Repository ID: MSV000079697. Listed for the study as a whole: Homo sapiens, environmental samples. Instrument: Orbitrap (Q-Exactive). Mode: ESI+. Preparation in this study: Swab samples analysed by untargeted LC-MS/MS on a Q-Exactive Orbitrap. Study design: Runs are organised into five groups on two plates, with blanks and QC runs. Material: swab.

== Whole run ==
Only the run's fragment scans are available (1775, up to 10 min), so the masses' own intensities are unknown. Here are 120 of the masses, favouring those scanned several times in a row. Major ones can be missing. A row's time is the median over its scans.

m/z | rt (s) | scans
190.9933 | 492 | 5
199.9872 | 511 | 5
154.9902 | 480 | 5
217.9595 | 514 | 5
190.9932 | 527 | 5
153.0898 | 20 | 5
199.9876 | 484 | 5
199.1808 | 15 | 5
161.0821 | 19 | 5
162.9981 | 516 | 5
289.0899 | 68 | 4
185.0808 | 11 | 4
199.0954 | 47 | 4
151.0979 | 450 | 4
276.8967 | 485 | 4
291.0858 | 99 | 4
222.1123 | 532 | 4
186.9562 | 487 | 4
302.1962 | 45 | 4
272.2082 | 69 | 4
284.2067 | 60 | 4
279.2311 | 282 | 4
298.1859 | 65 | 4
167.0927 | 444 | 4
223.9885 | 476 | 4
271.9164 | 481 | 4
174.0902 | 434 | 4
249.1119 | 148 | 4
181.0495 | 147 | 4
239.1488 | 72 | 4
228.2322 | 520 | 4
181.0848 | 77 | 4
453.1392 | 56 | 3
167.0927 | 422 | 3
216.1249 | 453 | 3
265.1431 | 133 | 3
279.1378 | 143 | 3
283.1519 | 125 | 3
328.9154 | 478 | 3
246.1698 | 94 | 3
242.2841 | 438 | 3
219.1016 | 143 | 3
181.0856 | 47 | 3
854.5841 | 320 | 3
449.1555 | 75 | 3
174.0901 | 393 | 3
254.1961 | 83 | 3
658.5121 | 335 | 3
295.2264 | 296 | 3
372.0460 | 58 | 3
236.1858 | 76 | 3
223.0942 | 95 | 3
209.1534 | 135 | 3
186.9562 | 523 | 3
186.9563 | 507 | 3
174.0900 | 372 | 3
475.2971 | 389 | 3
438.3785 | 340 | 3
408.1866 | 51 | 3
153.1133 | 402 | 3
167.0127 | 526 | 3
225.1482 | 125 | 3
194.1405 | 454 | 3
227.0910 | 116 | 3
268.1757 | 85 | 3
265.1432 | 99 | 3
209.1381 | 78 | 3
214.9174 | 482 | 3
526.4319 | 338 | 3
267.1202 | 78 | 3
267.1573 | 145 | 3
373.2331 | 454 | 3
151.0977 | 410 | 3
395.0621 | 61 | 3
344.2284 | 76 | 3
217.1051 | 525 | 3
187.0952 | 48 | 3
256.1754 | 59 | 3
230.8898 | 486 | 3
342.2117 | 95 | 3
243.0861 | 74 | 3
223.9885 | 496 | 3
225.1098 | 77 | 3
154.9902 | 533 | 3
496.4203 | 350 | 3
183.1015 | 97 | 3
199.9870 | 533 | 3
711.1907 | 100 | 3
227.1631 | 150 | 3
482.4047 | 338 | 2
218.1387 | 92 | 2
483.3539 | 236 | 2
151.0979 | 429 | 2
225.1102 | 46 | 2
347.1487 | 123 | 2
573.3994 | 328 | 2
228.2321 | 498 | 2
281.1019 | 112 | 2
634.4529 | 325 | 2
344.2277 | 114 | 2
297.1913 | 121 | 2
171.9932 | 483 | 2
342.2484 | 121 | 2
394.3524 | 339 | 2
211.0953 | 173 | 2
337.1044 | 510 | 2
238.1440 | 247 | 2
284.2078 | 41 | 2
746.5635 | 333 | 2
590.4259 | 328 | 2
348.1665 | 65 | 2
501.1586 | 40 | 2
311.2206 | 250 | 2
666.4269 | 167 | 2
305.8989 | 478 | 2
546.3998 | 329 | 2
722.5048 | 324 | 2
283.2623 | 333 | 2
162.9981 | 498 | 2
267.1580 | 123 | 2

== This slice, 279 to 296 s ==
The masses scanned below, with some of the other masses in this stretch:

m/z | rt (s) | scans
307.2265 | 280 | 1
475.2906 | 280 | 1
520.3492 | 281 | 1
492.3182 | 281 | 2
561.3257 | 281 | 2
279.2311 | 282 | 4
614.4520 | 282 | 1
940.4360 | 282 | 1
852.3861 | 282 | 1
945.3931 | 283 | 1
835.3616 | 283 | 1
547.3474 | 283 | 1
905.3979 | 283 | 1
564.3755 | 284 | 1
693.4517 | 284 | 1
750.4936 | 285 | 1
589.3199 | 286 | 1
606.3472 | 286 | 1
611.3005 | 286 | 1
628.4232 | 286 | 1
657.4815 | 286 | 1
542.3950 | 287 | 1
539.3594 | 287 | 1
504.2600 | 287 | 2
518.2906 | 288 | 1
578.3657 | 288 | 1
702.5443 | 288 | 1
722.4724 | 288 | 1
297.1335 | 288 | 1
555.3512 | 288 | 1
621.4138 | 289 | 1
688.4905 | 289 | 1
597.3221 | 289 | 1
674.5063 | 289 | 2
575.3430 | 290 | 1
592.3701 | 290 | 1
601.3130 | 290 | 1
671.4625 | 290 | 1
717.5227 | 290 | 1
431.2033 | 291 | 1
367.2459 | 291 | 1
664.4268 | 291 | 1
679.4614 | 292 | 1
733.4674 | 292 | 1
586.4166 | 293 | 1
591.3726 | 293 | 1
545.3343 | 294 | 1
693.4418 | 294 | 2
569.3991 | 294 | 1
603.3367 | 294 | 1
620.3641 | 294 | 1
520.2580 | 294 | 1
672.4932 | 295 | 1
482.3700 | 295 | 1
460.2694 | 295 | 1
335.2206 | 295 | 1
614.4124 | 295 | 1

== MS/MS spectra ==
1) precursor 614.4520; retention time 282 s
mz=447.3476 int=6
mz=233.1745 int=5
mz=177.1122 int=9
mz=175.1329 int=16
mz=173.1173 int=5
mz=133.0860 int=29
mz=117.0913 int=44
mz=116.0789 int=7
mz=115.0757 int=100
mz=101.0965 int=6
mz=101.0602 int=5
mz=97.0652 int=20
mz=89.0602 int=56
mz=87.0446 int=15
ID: Small ions: 117.0913 C6H13O2+, 115.0757 C6H11O2+, 101.0965 C6H13O+, 101.0602 C5H9O2+, 97.0652 C6H9O+, 89.0602 C4H9O2+, 87.0446 C4H7O2+. Often a marker: 89.0602 (polyethylene glycol unit); isomers are possible.

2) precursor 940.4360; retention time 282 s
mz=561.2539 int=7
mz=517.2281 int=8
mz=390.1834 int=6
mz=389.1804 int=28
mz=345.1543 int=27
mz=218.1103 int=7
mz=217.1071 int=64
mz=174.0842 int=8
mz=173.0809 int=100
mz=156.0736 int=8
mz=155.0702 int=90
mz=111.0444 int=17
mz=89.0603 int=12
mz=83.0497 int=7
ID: Small ions: 111.0444 C6H7O2+, 89.0603 C4H9O2+, 83.0497 C5H7O+.

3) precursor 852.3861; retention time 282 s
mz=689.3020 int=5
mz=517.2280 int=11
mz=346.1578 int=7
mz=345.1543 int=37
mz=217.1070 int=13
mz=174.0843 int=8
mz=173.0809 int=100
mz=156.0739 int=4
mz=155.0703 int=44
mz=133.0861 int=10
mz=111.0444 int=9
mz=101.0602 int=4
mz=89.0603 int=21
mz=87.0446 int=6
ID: Small ions: 111.0444 C6H7O2+, 89.0603 C4H9O2+, 87.0446 C4H7O2+. Often a marker: 89.0603 (polyethylene glycol unit); isomers are possible.

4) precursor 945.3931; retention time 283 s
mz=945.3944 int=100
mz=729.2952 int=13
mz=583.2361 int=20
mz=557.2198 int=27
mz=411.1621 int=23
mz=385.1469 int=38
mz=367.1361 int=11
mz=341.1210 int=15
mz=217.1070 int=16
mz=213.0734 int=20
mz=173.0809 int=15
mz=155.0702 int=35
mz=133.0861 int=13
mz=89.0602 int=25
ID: Small ions: 89.0602 C4H9O2+. Often a marker: 89.0602 (polyethylene glycol unit); isomers are possible.

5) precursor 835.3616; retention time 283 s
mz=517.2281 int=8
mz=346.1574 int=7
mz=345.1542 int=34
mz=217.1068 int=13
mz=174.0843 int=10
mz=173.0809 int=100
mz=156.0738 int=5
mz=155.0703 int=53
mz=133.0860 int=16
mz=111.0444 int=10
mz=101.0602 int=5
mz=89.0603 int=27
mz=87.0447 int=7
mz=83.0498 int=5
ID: Small ions: 111.0444 C6H7O2+, 101.0602 C5H9O2+, 89.0603 C4H9O2+, 87.0447 C4H7O2+. Often a marker: 89.0603 (polyethylene glycol unit); isomers are possible.

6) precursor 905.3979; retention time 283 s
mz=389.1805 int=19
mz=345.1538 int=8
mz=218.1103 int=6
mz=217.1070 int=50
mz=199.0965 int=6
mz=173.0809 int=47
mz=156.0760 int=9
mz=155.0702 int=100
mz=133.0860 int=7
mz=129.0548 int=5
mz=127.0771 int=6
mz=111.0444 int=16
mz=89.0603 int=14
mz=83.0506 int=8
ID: Small ions: 129.0548 C6H9O3+, 111.0444 C6H7O2+, 89.0603 C4H9O2+.

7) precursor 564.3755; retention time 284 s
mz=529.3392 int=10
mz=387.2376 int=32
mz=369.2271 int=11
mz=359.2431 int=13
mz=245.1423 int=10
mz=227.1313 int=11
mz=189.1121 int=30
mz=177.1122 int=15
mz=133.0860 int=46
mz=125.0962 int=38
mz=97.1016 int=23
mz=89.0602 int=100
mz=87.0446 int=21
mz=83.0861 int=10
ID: C28H54NO10+; most likely C28H50O10 as [M+NH4]+. No structure assigned. A better scan would help confirm this. (p = 0.85).
Peaks: m/z 83.0861 C6H11+; m/z 87.0446 C4H7O2+; m/z 89.0602 C4H9O2+; m/z 97.1016 C7H13+; m/z 125.0962 C8H13O+; m/z 177.1122 C8H17O4+; m/z 189.1121 C9H17O4+; m/z 227.1313 C15H17NO+•; m/z 245.1423 C15H19NO2+•; m/z 359.2431 C19H35O6+; m/z 387.2376 C20H35O7+; m/z 529.3392 C28H49O9+ (H2O + NH3 lost)

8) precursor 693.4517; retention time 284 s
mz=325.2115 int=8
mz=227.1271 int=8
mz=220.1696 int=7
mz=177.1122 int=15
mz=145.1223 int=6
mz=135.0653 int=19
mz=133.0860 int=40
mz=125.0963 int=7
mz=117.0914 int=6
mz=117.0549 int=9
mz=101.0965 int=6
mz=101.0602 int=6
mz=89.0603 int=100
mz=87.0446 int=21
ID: Small ions: 145.1223 C8H17O2+, 125.0963 C8H13O+, 117.0914 C6H13O2+, 117.0549 C5H9O3+, 101.0965 C6H13O+, 101.0602 C5H9O2+, 89.0603 C4H9O2+, 87.0446 C4H7O2+. Often a marker: 89.0603 (polyethylene glycol unit); isomers are possible.

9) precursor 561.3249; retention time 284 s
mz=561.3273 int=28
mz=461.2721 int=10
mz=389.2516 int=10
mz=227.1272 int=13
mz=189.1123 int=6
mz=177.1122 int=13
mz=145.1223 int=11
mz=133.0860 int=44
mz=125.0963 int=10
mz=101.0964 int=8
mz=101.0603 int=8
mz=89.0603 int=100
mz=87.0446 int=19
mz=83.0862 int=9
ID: Best ion formula, uncertain: C28H49O11+.
Peaks: m/z 83.0862 C6H11+; m/z 87.0446 C4H7O2+; m/z 89.0603 C4H9O2+; m/z 101.0603 C5H9O2+; m/z 101.0964 C6H13O+; m/z 125.0963 C8H13O+; m/z 145.1223 C8H17O2+; m/z 177.1122 C8H17O4+; m/z 189.1123 C9H17O4+; m/z 227.1272 C12H19O4+; m/z 561.3273 C28H49O11+ precursor

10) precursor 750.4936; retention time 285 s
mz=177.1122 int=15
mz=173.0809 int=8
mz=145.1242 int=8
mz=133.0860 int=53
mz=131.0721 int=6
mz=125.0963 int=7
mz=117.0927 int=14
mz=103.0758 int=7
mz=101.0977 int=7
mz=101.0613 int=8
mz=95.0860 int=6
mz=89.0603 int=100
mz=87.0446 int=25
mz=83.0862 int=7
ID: Small ions: 125.0963 C8H13O+, 103.0758 C5H11O2+, 95.0860 C7H11+, 89.0603 C4H9O2+, 87.0446 C4H7O2+, 83.0862 C6H11+. Often a marker: 89.0603 (polyethylene glycol unit); isomers are possible.

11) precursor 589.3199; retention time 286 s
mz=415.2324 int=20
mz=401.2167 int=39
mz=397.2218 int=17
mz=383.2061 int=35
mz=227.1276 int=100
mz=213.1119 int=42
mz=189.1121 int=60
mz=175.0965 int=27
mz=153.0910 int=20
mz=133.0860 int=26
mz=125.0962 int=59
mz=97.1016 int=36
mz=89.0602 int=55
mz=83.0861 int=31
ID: Best ion formula, uncertain: C29H49O12+.
Peaks: m/z 83.0861 C6H11+; m/z 89.0602 C4H9O2+; m/z 97.1016 C7H13+; m/z 125.0962 C8H13O+; m/z 153.0910 C9H13O2+; m/z 175.0965 C8H15O4+; m/z 189.1121 C9H17O4+; m/z 213.1119 C11H17O4+; m/z 227.1276 C12H19O4+; m/z 383.2061 C20H31O7+; m/z 397.2218 C21H33O7+; m/z 401.2167 C20H33O8+; m/z 415.2324 C21H35O8+

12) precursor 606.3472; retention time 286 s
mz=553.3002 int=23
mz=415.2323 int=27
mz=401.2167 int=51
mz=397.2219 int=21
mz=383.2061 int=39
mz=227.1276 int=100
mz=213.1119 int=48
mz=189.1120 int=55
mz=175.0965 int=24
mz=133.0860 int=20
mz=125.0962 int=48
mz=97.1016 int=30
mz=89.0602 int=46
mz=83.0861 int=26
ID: Best ion formula, uncertain: C29H52NO12+.
Peaks: m/z 83.0861 C6H11+; m/z 89.0602 C4H9O2+; m/z 97.1016 C7H13+; m/z 125.0962 C8H13O+; m/z 175.0965 C8H15O4+; m/z 189.1120 C9H17O4+; m/z 213.1119 C11H17O4+; m/z 227.1276 C12H19O4+; m/z 383.2061 C20H31O7+; m/z 397.2219 C21H33O7+; m/z 401.2167 C20H33O8+; m/z 415.2323 C21H35O8+; m/z 553.3002 C29H45O10+ (2 H2O + NH3 lost)

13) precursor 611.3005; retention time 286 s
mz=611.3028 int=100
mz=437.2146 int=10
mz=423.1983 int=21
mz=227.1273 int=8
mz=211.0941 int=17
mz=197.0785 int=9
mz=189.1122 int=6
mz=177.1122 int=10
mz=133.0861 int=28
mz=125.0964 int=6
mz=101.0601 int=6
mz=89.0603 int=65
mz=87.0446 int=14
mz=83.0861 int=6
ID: Best ion formula, uncertain: C29H48NaO12+.
Peaks: m/z 83.0861 C6H11+; m/z 87.0446 C4H7O2+; m/z 89.0603 C4H9O2+; m/z 101.0601 C5H9O2+; m/z 125.0964 C8H13O+; m/z 177.1122 C8H17O4+; m/z 189.1122 C9H17O4+; m/z 197.0785 C8H14NaO4+; m/z 211.0941 C9H16NaO4+; m/z 227.1273 C12H19O4+; m/z 423.1983 C20H32NaO8+; m/z 437.2146 C21H34NaO8+; m/z 611.3028 C29H48NaO12+ precursor

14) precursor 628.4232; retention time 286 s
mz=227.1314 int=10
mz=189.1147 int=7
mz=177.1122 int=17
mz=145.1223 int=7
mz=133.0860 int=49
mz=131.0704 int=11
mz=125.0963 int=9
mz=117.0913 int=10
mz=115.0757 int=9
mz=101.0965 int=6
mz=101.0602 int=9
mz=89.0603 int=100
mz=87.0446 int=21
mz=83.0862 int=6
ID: Best ion formula, uncertain: C30H62NO12+. Another ion of the same compound would help confirm this. (p = 0.60).
Peaks: m/z 83.0862 C6H11+; m/z 87.0446 C4H7O2+; m/z 89.0603 C4H9O2+; m/z 101.0602 C5H9O2+; m/z 101.0965 C6H13O+; m/z 115.0757 C6H11O2+; m/z 117.0913 C6H13O2+; m/z 125.0963 C8H13O+; m/z 131.0704 C6H11O3+; m/z 145.1223 C8H17O2+; m/z 177.1122 C8H17O4+; m/z 227.1314 C15H17NO+•

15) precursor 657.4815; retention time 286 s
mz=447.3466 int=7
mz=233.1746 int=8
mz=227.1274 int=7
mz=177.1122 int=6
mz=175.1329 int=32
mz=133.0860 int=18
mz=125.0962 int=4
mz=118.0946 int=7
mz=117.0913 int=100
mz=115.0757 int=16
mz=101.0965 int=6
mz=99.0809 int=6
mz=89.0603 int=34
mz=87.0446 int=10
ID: [M+H]+ of C33H68O12, probably PPG (11), CC(O)COC(C)COC(C)COC(C)COC(C)COC(C)COC(C)COC(C)COC(C)COC(C)COC(C)CO. (p = 0.74). Class: Organooxygen compounds. A better scan would help confirm this.
Peaks: m/z 87.0446 C4H7O2+; m/z 89.0603 C4H9O2+; m/z 99.0809 C6H11O+; m/z 101.0965 C6H13O+; m/z 115.0757 C6H11O2+; m/z 117.0913 C6H13O2+; m/z 125.0962 C8H13O+; m/z 175.1329 C9H19O3+; m/z 177.1122 C8H17O4+; m/z 227.1274 C12H19O4+; m/z 233.1746 C12H25O4+
Chance of each structure for C33H68O12 [M+H]+: PPG (11), CC(O)COC(C)COC(C)COC(C)COC(C)COC(C)COC(C)COC(C)COC(C)COC(C)COC(C)CO 74%; something else 26%

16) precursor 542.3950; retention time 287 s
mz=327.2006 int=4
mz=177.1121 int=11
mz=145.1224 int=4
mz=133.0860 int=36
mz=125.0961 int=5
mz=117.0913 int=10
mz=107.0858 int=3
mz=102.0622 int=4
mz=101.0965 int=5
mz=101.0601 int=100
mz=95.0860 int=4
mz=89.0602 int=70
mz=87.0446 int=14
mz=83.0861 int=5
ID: Small ions: 117.0913 C6H13O2+, 101.0601 C5H9O2+, 89.0602 C4H9O2+, 87.0446 C4H7O2+, 83.0861 C6H11+. Often a marker: 89.0602 (polyethylene glycol unit); isomers are possible.

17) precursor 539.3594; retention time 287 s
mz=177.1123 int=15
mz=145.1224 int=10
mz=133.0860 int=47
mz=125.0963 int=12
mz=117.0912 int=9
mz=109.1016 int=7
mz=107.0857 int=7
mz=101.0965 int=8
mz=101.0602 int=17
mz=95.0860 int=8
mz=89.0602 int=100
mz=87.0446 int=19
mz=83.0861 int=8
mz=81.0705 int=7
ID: Best ion formula, uncertain: C30H51O8+. Another ion of the same compound would help confirm this. (p = 0.61).
Peaks: m/z 81.0705 C6H9+; m/z 83.0861 C6H11+; m/z 87.0446 C4H7O2+; m/z 95.0860 C7H11+; m/z 101.0602 C5H9O2+; m/z 101.0965 C6H13O+; m/z 107.0857 C8H11+; m/z 109.1016 C8H13+; m/z 117.0912 C6H13O2+; m/z 125.0963 C8H13O+; m/z 145.1224 C8H17O2+

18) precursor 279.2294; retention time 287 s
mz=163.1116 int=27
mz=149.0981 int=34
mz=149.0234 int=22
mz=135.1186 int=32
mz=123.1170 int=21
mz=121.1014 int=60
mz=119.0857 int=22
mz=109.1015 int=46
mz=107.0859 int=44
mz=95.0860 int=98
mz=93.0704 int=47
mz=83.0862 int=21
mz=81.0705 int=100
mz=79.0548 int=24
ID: Small ions: 83.0862 C6H11+, 79.0548 C6H7+.

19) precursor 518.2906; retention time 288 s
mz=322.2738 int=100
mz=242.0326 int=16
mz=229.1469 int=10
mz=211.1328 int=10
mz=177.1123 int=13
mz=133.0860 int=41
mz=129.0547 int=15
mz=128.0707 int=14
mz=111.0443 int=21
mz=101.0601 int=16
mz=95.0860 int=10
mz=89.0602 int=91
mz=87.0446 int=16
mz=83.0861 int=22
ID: Small ions: 129.0547 C6H9O3+, 128.0707 C6H10NO2+, 111.0443 C6H7O2+, 101.0601 C5H9O2+, 95.0860 C7H11+, 89.0602 C4H9O2+, 87.0446 C4H7O2+, 83.0861 C6H11+. Often a marker: 89.0602 (polyethylene glycol unit); isomers are possible.

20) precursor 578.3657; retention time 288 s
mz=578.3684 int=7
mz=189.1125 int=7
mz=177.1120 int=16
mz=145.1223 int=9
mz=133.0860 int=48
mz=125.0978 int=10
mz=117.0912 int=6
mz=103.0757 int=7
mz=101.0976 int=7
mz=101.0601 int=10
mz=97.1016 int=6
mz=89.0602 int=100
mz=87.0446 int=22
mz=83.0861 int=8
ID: Candidate ion formulas, none certain: C32H52NO8+ 0.13. Small ions: 117.0912 C6H13O2+, 103.0757 C5H11O2+, 101.0601 C5H9O2+, 97.1016 C7H13+, 89.0602 C4H9O2+, 87.0446 C4H7O2+, 83.0861 C6H11+. Often a marker: 89.0602 (polyethylene glycol unit); isomers are possible.

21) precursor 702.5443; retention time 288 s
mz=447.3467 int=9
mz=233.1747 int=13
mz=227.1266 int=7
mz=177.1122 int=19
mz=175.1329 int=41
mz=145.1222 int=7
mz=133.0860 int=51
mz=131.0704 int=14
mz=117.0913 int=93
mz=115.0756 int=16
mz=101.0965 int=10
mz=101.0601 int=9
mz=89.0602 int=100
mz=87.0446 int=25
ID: Small ions: 131.0704 C6H11O3+, 117.0913 C6H13O2+, 115.0756 C6H11O2+, 101.0965 C6H13O+, 101.0601 C5H9O2+, 89.0602 C4H9O2+, 87.0446 C4H7O2+. Often a marker: 89.0602 (polyethylene glycol unit); isomers are possible.

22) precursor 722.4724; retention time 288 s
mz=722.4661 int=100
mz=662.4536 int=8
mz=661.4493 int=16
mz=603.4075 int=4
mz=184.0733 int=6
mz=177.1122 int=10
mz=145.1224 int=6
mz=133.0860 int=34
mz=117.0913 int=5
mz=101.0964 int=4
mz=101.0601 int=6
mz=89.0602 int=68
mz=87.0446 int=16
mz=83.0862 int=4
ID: Candidate ion formulas, none certain: C40H69NO8P+ 0.13. Small ions: 145.1224 C8H17O2+, 117.0913 C6H13O2+, 101.0964 C6H13O+, 101.0601 C5H9O2+, 89.0602 C4H9O2+, 87.0446 C4H7O2+, 83.0862 C6H11+. Often a marker: 89.0602 (polyethylene glycol unit); isomers are possible.

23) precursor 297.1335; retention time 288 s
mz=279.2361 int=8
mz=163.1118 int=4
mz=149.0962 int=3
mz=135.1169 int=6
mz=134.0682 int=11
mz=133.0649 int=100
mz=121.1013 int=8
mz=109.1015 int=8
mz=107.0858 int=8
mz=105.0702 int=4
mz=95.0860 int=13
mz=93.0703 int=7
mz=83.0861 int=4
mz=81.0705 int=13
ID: C15H21O6+; most likely C15H20O6 as [M+H]+. No structure assigned. (p = 0.74).
Peaks: m/z 81.0705 C6H9+; m/z 93.0703 C7H9+; m/z 95.0860 C7H11+; m/z 105.0702 C8H9+; m/z 107.0858 C8H11+; m/z 109.1015 C8H13+; m/z 121.1013 C9H13+; m/z 133.0649 C9H9O+; m/z 135.1169 C10H15+; m/z 163.1118 C11H15O+

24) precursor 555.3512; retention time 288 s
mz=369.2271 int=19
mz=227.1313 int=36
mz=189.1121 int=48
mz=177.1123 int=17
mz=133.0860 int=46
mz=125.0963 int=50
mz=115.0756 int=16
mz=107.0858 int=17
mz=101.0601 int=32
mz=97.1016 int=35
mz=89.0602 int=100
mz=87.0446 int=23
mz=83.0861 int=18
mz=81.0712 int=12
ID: Candidate ion formulas, none certain: C30H51O9+ 0.42. Small ions: 125.0963 C8H13O+, 115.0756 C6H11O2+, 107.0858 C8H11+, 101.0601 C5H9O2+, 97.1016 C7H13+, 89.0602 C4H9O2+, 87.0446 C4H7O2+, 83.0861 C6H11+. Often a marker: 89.0602 (polyethylene glycol unit); isomers are possible.

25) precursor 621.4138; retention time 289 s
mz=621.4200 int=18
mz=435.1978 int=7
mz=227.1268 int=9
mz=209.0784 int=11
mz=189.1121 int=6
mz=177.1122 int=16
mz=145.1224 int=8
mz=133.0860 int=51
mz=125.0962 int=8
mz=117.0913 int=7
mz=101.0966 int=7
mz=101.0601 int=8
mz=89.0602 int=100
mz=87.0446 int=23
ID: Small ions: 145.1224 C8H17O2+, 125.0962 C8H13O+, 117.0913 C6H13O2+, 101.0966 C6H13O+, 101.0601 C5H9O2+, 89.0602 C4H9O2+, 87.0446 C4H7O2+. Often a marker: 89.0602 (polyethylene glycol unit); isomers are possible.

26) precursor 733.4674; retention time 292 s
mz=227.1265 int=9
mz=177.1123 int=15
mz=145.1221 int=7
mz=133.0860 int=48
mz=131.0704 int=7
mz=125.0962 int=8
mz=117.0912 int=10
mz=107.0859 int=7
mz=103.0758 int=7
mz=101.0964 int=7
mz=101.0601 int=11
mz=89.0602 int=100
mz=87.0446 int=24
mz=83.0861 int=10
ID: Small ions: 131.0704 C6H11O3+, 125.0962 C8H13O+, 117.0912 C6H13O2+, 107.0859 C8H11+, 103.0758 C5H11O2+, 101.0964 C6H13O+, 101.0601 C5H9O2+, 89.0602 C4H9O2+, 87.0446 C4H7O2+, 83.0861 C6H11+. Often a marker: 89.0602 (polyethylene glycol unit); isomers are possible.

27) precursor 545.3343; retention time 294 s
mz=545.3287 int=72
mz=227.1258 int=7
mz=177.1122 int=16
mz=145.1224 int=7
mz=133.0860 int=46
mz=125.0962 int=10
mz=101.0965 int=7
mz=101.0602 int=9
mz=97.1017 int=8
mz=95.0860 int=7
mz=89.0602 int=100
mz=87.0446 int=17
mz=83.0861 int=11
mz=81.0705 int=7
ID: Candidate ion formulas, none certain: C27H50N2O7P+ 0.14. Small ions: 145.1224 C8H17O2+, 125.0962 C8H13O+, 101.0965 C6H13O+, 101.0602 C5H9O2+, 97.1017 C7H13+, 95.0860 C7H11+, 89.0602 C4H9O2+, 87.0446 C4H7O2+, 83.0861 C6H11+, 81.0705 C6H9+. Often a marker: 89.0602 (polyethylene glycol unit); isomers are possible.

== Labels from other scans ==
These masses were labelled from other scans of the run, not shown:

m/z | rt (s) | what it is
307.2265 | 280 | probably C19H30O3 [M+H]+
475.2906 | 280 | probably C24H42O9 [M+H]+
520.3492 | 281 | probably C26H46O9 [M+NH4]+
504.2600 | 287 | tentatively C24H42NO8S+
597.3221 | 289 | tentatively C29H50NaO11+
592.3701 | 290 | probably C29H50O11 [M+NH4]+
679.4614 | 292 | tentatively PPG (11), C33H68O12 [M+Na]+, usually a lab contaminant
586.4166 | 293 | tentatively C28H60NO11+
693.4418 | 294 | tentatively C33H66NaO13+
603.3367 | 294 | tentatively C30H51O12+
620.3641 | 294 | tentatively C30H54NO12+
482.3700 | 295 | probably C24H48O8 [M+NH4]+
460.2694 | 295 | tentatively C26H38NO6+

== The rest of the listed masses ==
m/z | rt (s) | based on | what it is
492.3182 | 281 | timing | probably [M+NH4]+ of the molecule that gives 475.2906 (C24H42O9)
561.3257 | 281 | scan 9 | tentatively C28H49O11+
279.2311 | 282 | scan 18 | not assigned
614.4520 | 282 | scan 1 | not assigned
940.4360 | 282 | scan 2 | not assigned
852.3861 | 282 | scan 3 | not assigned
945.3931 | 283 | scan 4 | not assigned
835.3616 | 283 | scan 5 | not assigned
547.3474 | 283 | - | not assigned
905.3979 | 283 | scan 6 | not assigned
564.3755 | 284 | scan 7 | probably C28H50O10 [M+NH4]+
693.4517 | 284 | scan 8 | not assigned
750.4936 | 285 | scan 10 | not assigned
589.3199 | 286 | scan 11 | tentatively C29H49O12+
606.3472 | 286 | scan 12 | tentatively C29H52NO12+
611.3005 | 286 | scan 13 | tentatively C29H48NaO12+
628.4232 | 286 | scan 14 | tentatively C30H62NO12+
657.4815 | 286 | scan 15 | likely PPG (11), C33H68O12 [M+H]+, usually a lab contaminant
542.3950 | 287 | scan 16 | not assigned
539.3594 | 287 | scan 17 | tentatively C30H51O8+
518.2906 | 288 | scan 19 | not assigned
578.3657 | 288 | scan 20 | not assigned
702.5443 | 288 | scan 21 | not assigned
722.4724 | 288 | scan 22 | not assigned
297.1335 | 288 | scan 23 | probably C15H20O6 [M+H]+
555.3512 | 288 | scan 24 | not assigned
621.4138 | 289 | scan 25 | not assigned
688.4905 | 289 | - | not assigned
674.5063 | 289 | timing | probably [M+NH4]+ of the molecule that gives 657.4815 (likely PPG (11)), usually a lab contaminant
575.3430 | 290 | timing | probably [M+H]+ of the molecule that gives 592.3701 (C29H50O11)
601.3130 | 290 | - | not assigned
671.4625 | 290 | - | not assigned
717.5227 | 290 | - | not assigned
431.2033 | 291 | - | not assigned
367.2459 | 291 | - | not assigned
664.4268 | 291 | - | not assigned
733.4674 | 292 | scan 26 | not assigned
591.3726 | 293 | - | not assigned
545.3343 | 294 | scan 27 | not assigned
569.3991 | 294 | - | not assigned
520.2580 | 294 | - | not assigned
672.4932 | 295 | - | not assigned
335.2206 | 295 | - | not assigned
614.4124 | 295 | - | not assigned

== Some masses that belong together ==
- At 280 s, 2 masses probably come from one molecule, C24H42O9: 475.2906 [M+H]+ and 492.3182 [M+NH4]+.
- At 286 s, 2 masses probably come from one molecule, likely PPG (11) (C33H68O12), usually a lab contaminant: 657.4815 [M+H]+ and 674.5063 [M+NH4]+.
- At 290 s, 2 masses probably come from one molecule, C29H50O11: 592.3701 [M+NH4]+ and 575.3430 [M+H]+.